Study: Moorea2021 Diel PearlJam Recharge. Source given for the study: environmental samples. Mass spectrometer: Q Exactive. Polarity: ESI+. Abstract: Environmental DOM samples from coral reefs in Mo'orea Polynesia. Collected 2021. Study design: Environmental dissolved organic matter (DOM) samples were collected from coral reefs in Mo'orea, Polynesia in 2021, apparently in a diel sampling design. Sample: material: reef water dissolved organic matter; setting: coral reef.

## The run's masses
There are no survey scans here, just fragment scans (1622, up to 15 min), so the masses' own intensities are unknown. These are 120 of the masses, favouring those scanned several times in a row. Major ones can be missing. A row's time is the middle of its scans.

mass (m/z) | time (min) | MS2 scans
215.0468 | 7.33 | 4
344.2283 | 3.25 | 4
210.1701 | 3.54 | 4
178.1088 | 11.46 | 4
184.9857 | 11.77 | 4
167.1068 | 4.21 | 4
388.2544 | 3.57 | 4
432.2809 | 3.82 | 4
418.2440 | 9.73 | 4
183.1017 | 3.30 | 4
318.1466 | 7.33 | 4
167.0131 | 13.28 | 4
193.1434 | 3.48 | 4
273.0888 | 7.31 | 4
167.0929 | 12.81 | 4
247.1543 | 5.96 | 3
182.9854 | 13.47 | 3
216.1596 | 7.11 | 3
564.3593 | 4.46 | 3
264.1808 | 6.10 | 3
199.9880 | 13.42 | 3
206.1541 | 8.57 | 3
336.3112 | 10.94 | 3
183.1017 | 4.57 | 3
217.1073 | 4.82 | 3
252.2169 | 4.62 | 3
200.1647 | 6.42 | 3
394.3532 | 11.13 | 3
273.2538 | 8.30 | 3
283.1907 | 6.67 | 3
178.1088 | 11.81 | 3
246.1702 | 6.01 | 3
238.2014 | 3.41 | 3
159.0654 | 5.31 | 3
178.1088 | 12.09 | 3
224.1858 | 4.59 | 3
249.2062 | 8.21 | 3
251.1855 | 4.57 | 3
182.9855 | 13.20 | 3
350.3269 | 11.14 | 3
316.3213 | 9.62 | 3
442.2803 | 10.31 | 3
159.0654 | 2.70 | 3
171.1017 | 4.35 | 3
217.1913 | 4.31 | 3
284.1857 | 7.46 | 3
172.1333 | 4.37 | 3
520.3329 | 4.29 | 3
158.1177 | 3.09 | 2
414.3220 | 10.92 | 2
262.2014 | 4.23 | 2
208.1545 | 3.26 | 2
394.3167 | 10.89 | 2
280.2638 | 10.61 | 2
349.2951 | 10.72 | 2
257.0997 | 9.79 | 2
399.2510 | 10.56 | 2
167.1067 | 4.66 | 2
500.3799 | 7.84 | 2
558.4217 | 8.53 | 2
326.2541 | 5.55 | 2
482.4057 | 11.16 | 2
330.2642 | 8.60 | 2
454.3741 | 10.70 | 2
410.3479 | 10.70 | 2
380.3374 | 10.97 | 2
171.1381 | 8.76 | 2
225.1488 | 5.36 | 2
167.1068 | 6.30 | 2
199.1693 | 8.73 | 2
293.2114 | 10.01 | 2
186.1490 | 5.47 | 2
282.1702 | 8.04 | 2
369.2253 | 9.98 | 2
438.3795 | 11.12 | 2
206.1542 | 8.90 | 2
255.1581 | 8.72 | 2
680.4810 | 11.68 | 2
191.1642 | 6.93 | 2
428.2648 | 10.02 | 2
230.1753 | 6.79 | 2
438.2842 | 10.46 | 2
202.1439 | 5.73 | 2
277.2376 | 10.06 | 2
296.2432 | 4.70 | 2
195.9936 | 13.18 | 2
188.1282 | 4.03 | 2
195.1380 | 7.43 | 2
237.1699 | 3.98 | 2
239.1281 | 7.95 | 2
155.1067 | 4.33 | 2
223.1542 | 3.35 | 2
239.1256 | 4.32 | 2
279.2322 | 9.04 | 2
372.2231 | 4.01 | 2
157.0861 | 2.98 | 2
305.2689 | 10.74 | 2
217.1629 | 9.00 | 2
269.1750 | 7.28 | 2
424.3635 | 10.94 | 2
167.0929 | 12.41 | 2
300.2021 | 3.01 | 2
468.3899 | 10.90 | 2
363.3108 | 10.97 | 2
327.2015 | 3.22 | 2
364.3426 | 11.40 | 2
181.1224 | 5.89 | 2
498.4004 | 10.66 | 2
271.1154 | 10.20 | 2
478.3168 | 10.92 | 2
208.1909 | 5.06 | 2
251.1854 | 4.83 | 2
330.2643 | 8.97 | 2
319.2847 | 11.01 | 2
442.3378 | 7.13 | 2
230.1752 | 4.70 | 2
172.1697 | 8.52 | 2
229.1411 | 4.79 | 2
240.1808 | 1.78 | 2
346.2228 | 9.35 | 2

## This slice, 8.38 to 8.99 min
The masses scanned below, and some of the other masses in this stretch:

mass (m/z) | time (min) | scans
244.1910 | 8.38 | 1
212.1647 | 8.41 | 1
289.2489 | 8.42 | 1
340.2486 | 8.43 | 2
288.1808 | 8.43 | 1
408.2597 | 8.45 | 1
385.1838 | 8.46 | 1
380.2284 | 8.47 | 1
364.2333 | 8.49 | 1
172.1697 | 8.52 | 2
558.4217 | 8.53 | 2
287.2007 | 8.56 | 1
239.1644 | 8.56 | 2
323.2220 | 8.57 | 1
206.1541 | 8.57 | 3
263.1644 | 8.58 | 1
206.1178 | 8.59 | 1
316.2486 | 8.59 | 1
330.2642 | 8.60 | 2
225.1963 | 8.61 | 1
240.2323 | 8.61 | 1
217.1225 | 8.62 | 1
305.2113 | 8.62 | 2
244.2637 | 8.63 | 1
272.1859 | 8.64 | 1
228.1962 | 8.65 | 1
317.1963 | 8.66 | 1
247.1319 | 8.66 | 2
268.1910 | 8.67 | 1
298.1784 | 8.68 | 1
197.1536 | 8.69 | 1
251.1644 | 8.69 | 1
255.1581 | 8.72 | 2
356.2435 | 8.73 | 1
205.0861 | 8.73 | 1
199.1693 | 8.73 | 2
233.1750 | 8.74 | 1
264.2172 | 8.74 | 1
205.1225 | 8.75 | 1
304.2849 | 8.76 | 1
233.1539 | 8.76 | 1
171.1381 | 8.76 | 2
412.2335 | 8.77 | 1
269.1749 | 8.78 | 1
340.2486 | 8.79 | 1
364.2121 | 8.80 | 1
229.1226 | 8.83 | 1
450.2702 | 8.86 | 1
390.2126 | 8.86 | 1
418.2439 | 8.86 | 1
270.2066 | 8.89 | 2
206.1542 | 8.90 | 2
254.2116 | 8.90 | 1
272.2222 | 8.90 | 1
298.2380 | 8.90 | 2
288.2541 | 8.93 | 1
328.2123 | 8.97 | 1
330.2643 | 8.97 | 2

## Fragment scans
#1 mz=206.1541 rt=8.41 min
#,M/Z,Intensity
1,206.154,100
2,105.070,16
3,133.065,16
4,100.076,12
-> Likely formula C13H19NO ([M+H]+, ion C13H20NO+). Likely class: Benzene and substituted derivatives.
Peaks: 100.076 = C5H10NO+; 105.070 = C8H9+; 133.065 = C9H9O+ loss of C4H11N; 206.154 = C13H20NO+ precursor

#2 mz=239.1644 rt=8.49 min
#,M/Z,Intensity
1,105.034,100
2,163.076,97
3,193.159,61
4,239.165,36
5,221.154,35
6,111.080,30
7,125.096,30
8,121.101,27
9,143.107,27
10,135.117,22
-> Composition C14H23O3+; not identified further.
Peaks: 105.034 = C7H5O+; 111.080 = C7H11O+; 121.101 = C9H13+; 125.096 = C8H13O+; 135.117 = C10H15+; 143.107 = C8H15O2+ loss of C6H8O; 193.159 = C13H21O+ loss of CH2O2; 221.154 = C14H21O2+ loss of H2O; 239.165 = C14H23O3+ precursor

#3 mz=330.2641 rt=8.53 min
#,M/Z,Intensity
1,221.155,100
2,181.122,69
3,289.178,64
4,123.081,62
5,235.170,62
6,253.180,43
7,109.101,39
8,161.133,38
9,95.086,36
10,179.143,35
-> Composition C18H36NO4+; not identified further. This scan alone may not settle the call.
Peaks: 95.086 = C7H11+; 109.101 = C8H13+; 123.081 = C8H11O+; 161.133 = C12H17+; 179.143 = C12H19O+; 181.122 = C11H17O2+; 235.170 = C15H23O2+; 253.180 = C15H25O3+

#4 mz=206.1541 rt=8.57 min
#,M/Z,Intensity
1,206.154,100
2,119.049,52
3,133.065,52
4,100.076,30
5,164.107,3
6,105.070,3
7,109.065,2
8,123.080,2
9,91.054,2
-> Composition C13H20NO+; not identified further. Likely class: Benzene and substituted derivatives.
Peaks: 100.076 = C5H10NO+; 105.070 = C8H9+; 109.065 = C7H9O+ loss of C6H11N; 119.049 = C8H7O+ loss of C5H13N; 133.065 = C9H9O+ loss of C4H11N; 164.107 = C10H14NO+ loss of C3H6; 206.154 = C13H20NO+ precursor

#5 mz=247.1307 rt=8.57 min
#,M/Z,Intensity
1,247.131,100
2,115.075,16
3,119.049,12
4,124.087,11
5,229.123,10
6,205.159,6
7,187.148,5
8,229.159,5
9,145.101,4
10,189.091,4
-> Likely formula C13H20O3 ([M+Na]+, ion C13H20NaO3+). This ion alone may not settle the call.
Peaks: 115.075 = C6H11O2+; 119.049 = C8H7O+; 145.101 = C11H13+; 247.131 = C13H20NaO3+ precursor

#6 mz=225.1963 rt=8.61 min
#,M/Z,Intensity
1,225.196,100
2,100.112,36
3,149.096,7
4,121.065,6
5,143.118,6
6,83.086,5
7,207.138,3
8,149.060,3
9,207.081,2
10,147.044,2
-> [M+H]+ of C13H24N2O; best candidate, uncertain: Dicyclohexylurea, O=C(NC1CCCCC1)NC1CCCCC1.
Possible structures for C13H24N2O [M+H]+ (probability): Dicyclohexylurea, O=C(NC1CCCCC1)NC1CCCCC1: 0.69; not listed: 0.31
Peaks: 83.086 = C6H11+; 100.112 = C6H14N+; 121.065 = C8H9O+; 143.118 = C7H15N2O+ loss of C6H10; 225.196 = C13H25N2O+ precursor

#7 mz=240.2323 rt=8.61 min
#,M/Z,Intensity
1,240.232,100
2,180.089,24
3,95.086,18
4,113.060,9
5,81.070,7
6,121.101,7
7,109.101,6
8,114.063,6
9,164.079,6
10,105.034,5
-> Composition C15H30NO+; not identified further.

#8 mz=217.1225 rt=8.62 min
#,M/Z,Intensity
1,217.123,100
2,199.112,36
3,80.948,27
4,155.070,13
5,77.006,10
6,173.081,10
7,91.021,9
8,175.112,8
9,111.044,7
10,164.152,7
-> Composition C14H17O2+; not identified further. This scan alone may not settle the call.

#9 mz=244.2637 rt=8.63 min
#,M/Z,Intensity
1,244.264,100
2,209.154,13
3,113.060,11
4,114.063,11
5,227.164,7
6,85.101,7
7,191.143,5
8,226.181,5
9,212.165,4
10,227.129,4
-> Best ion formula, uncertain: C15H34NO+. This ion alone may not settle the call.

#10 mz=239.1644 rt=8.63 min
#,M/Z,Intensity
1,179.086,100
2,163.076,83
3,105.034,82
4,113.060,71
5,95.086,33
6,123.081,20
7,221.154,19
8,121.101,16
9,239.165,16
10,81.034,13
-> Composition C14H23O3+; not identified further.
Peaks: 81.034 = C5H5O+; 95.086 = C7H11+; 105.034 = C7H5O+; 113.060 = C6H9O2+; 121.101 = C9H13+; 123.081 = C8H11O+; 221.154 = C14H21O2+ loss of H2O; 239.165 = C14H23O3+ precursor

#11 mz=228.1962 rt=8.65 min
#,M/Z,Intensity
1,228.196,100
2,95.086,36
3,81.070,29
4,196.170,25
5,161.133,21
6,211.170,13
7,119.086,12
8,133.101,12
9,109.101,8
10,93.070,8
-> Composition C13H26NO2+; not identified further.
Peaks: 81.070 = C6H9+; 93.070 = C7H9+; 95.086 = C7H11+; 109.101 = C8H13+; 119.086 = C9H11+; 133.101 = C10H13+; 161.133 = C12H17+; 196.170 = C12H22NO+ loss of CH4O; 211.170 = C13H23O2+ loss of NH3; 228.196 = C13H26NO2+ precursor

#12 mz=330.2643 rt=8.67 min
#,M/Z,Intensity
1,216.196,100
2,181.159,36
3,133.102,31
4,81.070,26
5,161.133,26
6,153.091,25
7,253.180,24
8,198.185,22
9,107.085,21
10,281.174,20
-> Composition C18H36NO4+; not identified further.
Peaks: 81.070 = C6H9+; 107.085 = C8H11+; 133.102 = C10H13+; 153.091 = C9H13O2+; 161.133 = C12H17+; 181.159 = C12H21O+; 198.185 = C12H24NO+; 216.196 = C12H26NO2+; 253.180 = C15H25O3+

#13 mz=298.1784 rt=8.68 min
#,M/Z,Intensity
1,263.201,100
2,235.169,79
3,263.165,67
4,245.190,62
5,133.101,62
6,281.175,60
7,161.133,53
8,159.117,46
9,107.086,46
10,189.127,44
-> Fragments with one fitting formula: 161.133 C12H17+, 159.117 C12H15+, 133.101 C10H13+, 107.086 C8H11+. Formula: undetermined. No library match.

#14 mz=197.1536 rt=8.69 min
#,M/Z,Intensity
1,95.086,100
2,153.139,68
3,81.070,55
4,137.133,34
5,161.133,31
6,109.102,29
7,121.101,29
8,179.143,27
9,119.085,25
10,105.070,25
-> Composition C12H21O2+; not identified further.
Peaks: 81.070 = C6H9+; 95.086 = C7H11+; 105.070 = C8H9+; 109.102 = C8H13+ loss of C4H8O2; 119.085 = C9H11+; 121.101 = C9H13+ loss of C3H8O2; 137.133 = C10H17+ loss of C2H4O2; 161.133 = C12H17+ loss of 2 H2O; 179.143 = C12H19O+ loss of H2O

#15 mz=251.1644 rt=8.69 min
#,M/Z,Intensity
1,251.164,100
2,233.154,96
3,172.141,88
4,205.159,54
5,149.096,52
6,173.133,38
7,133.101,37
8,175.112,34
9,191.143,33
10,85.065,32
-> Likely formula C15H22O3 ([M+H]+, ion C15H23O3+).
Possible structures for C15H22O3 [M+H]+ (probability): 2-cis,4-trans-xanthoxin, CC(C=CC12OC1(C)CC(O)CC2(C)C)=CC=O: 0.12; CC1CC(=O)C2C1CC1C(=O)CC2(C)OC1(C)C: 0.03; not listed: 0.85
Peaks: 85.065 = C5H9O+; 133.101 = C10H13+; 149.096 = C10H13O+; 173.133 = C13H17+ loss of C2H6O3; 175.112 = C12H15O+ loss of C3H8O2; 191.143 = C13H19O+ loss of C2H4O2; 205.159 = C14H21O+ loss of CH2O2; 233.154 = C15H21O2+ loss of H2O; 251.164 = C15H23O3+ precursor

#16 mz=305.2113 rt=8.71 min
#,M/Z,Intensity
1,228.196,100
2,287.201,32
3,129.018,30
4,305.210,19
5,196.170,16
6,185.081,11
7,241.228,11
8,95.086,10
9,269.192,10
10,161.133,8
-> Composition C19H29O3+; not identified further. Much of the strong signal is not assigned to this ion.

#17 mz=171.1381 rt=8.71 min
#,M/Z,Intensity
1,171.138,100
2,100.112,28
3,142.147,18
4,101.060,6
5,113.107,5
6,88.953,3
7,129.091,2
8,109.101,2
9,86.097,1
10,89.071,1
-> Likely formula C10H18O2 ([M+H]+, ion C10H19O2+).

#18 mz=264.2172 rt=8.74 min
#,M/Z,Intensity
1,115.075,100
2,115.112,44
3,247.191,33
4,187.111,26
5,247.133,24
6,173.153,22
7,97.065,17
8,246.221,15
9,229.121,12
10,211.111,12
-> Likely formula C13H26O4 ([M+NH4]+, ion C13H30NO4+).
Peaks: 97.065 = C6H9O+; 115.075 = C6H11O2+; 115.112 = C7H15O+; 173.153 = C10H21O2+ loss of C3H9NO2; 247.191 = C13H27O4+ loss of NH3

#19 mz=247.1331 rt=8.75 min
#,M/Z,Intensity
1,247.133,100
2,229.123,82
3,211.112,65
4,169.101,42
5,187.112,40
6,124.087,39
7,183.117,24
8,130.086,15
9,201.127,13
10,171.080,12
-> Composition C15H19O3+; not identified further.
Peaks: 169.101 = C13H13+ loss of C2H6O3; 171.080 = C12H11O+ loss of C3H8O2; 183.117 = C14H15+ loss of CH2O2 + H2O; 187.112 = C13H15O+ loss of C2H4O2; 201.127 = C14H17O+ loss of CH2O2; 211.112 = C15H15O+ loss of 2 H2O; 229.123 = C15H17O2+ loss of H2O; 247.133 = C15H19O3+ precursor

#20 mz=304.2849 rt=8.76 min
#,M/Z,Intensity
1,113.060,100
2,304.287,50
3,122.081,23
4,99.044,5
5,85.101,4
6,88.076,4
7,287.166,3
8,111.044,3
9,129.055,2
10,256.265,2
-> Best ion formula, uncertain: C17H38NO3+.
Possible structures for C17H37NO3 [M+H]+ (probability): N,N-bis(2-hydroxyethyl)tridecan-1-amine oxide, CCCCCCCCCCCCC[N+]([O-])(CCO)CCO: 0.44; not listed: 0.56
Peaks: 85.101 = C6H13+; 99.044 = C5H7O2+; 113.060 = C6H9O2+; 122.081 = C4H12NO3+; 304.287 = C17H38NO3+ precursor

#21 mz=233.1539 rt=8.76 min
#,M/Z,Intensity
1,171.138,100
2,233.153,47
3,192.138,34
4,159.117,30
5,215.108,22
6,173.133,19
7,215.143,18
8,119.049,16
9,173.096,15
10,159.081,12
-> Composition C15H21O2+; not identified further.

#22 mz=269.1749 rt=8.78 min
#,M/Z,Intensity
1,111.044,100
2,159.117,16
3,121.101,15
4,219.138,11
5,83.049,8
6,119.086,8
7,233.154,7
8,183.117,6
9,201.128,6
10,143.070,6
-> Likely formula C15H24O4 ([M+H]+, ion C15H25O4+).
Peaks: 83.049 = C5H7O+; 111.044 = C6H7O2+; 119.086 = C9H11+; 121.101 = C9H13+; 143.070 = C7H11O3+; 159.117 = C12H15+; 183.117 = C14H15+; 201.128 = C14H17O+; 219.138 = C14H19O2+; 233.154 = C15H21O2+ loss of 2 H2O

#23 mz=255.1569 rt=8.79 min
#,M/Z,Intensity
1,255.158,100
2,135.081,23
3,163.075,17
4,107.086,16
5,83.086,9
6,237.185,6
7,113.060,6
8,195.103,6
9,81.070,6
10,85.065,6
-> Likely formula C12H24O4 ([M+Na]+, ion C12H24NaO4+).
Peaks: 81.070 = C6H9+; 83.086 = C6H11+; 85.065 = C5H9O+; 107.086 = C8H11+; 113.060 = C6H9O2+; 135.081 = C9H11O+; 255.158 = C12H24NaO4+ precursor

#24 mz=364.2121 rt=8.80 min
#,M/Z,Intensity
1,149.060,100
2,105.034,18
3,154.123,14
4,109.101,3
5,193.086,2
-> Composition C20H30NO5+; not identified further.
Peaks: 105.034 = C7H5O+; 149.060 = C9H9O2+; 154.123 = C9H16NO+

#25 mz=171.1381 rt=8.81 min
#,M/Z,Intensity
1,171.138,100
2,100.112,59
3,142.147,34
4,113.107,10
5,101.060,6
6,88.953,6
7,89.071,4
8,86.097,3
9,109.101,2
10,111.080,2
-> Likely formula C10H18O2 ([M+H]+, ion C10H19O2+).

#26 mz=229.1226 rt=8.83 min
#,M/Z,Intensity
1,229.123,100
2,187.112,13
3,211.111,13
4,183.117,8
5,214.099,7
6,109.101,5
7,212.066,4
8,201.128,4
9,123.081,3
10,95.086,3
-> Composition C15H17O2+; not identified further.
Peaks: 95.086 = C7H11+; 109.101 = C8H13+; 123.081 = C8H11O+; 183.117 = C14H15+ loss of CH2O2; 187.112 = C13H15O+ loss of C2H2O; 201.128 = C14H17O+ loss of CO; 211.111 = C15H15O+ loss of H2O; 214.099 = C14H14O2+•; 229.123 = C15H17O2+ precursor

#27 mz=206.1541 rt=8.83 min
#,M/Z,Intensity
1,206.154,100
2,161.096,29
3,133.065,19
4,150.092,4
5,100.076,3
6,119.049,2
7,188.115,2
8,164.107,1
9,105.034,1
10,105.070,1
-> Likely formula C13H19NO ([M+H]+, ion C13H20NO+).
Peaks: 100.076 = C5H10NO+; 119.049 = C8H7O+ loss of C5H13N; 133.065 = C9H9O+ loss of C4H11N; 150.092 = C9H12NO+ loss of C4H8; 161.096 = C11H13O+ loss of C2H7N; 164.107 = C10H14NO+ loss of C3H6; 206.154 = C13H20NO+ precursor

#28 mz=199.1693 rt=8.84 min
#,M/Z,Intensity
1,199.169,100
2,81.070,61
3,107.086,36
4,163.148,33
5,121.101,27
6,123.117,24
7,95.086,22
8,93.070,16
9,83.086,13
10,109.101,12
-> Composition C12H23O2+; not identified further.
Peaks: 81.070 = C6H9+; 83.086 = C6H11+; 93.070 = C7H9+; 95.086 = C7H11+; 107.086 = C8H11+; 109.101 = C8H13+ loss of C4H10O2; 121.101 = C9H13+; 123.117 = C9H15+ loss of C3H8O2; 163.148 = C12H19+ loss of 2 H2O; 199.169 = C12H23O2+ precursor

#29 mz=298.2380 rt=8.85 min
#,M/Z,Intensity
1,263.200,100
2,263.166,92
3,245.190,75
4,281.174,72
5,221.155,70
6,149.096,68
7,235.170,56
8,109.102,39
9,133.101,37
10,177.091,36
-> Best ion formula, uncertain: C17H32NO3+.
Peaks: 109.102 = C8H13+; 133.101 = C10H13+; 149.096 = C10H13O+; 221.155 = C14H21O2+; 235.170 = C15H23O2+; 245.190 = C17H25O+ loss of 2 H2O + NH3; 263.200 = C17H27O2+ loss of H2O + NH3

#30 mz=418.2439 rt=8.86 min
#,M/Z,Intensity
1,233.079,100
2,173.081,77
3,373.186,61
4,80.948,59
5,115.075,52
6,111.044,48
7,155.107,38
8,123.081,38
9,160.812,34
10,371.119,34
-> Composition C20H36NO8+; not identified further. This scan alone may not settle the call.
Peaks: 111.044 = C6H7O2+; 115.075 = C6H11O2+; 123.081 = C8H11O+; 155.107 = C9H15O2+; 173.081 = C8H13O4+; 373.186 = C18H29O8+ loss of C2H7N

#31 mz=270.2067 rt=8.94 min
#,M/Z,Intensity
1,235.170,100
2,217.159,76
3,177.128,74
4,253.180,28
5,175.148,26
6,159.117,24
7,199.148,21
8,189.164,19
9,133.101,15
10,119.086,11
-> Likely formula C15H24O3 ([M+NH4]+, ion C15H28NO3+).
Peaks: 119.086 = C9H11+; 133.101 = C10H13+; 159.117 = C12H15+; 175.148 = C13H19+; 177.128 = C12H17O+; 189.164 = C14H21+; 199.148 = C15H19+; 217.159 = C15H21O+ loss of 2 H2O + NH3; 235.170 = C15H23O2+ loss of H2O + NH3; 253.180 = C15H25O3+ loss of NH3

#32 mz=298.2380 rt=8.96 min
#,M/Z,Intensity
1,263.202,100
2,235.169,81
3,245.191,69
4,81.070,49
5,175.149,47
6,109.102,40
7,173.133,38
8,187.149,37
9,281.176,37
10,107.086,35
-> Likely formula C17H28O3 ([M+NH4]+, ion C17H32NO3+).
Peaks: 81.070 = C6H9+; 107.086 = C8H11+; 109.102 = C8H13+; 187.149 = C14H19+; 235.169 = C15H23O2+; 245.191 = C17H25O+ loss of 2 H2O + NH3

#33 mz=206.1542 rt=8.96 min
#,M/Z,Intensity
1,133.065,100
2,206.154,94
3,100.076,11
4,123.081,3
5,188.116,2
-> Likely formula C13H19NO ([M+H]+, ion C13H20NO+).
Peaks: 100.076 = C5H10NO+; 133.065 = C9H9O+ loss of C4H11N; 206.154 = C13H20NO+ precursor

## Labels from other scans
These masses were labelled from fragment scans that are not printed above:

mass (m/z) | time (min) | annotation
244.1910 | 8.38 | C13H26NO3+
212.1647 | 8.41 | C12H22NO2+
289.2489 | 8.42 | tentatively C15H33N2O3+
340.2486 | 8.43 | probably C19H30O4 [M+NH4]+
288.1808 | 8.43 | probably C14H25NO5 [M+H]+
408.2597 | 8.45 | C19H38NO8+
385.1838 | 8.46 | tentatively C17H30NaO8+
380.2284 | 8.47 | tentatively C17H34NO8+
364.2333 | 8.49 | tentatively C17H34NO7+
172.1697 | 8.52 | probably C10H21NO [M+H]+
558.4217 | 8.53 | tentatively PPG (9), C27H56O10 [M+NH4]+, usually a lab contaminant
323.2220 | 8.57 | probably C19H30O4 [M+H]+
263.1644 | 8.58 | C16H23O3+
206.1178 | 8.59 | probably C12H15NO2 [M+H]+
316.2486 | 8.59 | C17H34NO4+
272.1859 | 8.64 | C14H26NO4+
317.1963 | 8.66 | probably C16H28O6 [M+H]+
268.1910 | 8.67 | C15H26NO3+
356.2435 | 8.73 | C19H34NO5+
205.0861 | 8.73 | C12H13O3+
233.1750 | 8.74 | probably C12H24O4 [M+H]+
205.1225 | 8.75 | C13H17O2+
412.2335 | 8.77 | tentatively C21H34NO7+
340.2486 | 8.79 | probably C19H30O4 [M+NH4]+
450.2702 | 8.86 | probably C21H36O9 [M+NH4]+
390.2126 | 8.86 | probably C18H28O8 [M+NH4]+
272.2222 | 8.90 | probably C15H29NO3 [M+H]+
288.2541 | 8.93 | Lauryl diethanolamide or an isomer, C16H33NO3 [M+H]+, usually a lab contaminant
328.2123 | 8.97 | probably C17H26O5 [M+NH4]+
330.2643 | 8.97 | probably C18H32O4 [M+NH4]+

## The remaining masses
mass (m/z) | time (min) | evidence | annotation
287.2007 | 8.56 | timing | probably [M+H-2H2O]+ of the molecule that gives 323.2220 (C19H30O4)
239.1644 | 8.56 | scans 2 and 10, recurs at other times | C14H23O3+ (perhaps background, or a peak's tail)
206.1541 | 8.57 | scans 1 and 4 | probably C13H19NO [M+H]+
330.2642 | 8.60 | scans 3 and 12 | probably C18H36NO4+
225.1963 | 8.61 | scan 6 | tentatively Dicyclohexylurea, C13H24N2O [M+H]+, usually a lab contaminant
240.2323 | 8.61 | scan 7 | probably C15H30NO+
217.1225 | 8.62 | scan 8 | probably C14H17O2+
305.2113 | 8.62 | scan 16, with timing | probably [M+H-H2O]+ of the molecule that gives 323.2220 (C19H30O4)
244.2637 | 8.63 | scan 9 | tentatively C15H34NO+
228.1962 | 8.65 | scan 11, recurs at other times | C13H26NO2+ (perhaps background, or a peak's tail)
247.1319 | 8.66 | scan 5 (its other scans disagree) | probably C13H20O3 [M+Na]+
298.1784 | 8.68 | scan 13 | not assigned
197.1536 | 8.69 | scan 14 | C12H21O2+
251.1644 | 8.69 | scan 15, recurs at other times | probably C15H22O3 [M+H]+ (perhaps background, or a peak's tail)
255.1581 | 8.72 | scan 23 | probably C12H24O4 [M+Na]+
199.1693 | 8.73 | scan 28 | C12H23O2+
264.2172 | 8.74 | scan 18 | probably C13H26O4 [M+NH4]+
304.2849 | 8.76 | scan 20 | tentatively C17H38NO3+
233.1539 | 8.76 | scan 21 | probably C15H21O2+
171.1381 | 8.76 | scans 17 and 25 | probably C10H18O2 [M+H]+
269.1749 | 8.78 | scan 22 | probably C15H24O4 [M+H]+
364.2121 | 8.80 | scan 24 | C20H30NO5+
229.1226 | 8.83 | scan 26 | C15H17O2+
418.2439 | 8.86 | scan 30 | probably C20H36NO8+
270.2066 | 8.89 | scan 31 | probably C15H24O3 [M+NH4]+
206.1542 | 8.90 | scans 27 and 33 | probably C13H19NO [M+H]+
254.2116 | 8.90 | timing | probably [M+H-H2O]+ of the molecule that gives 272.2222 (C15H29NO3)
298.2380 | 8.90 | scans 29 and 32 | probably C17H28O3 [M+NH4]+

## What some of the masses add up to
- At 8.57 min, 3 masses probably come from one molecule, C19H30O4: 323.2220 [M+H]+, 305.2113 [M+H-H2O]+ and 287.2007 [M+H-2H2O]+.
- At 8.90 min, 2 masses probably come from one molecule, C15H29NO3: 272.2222 [M+H]+ and 254.2116 [M+H-H2O]+.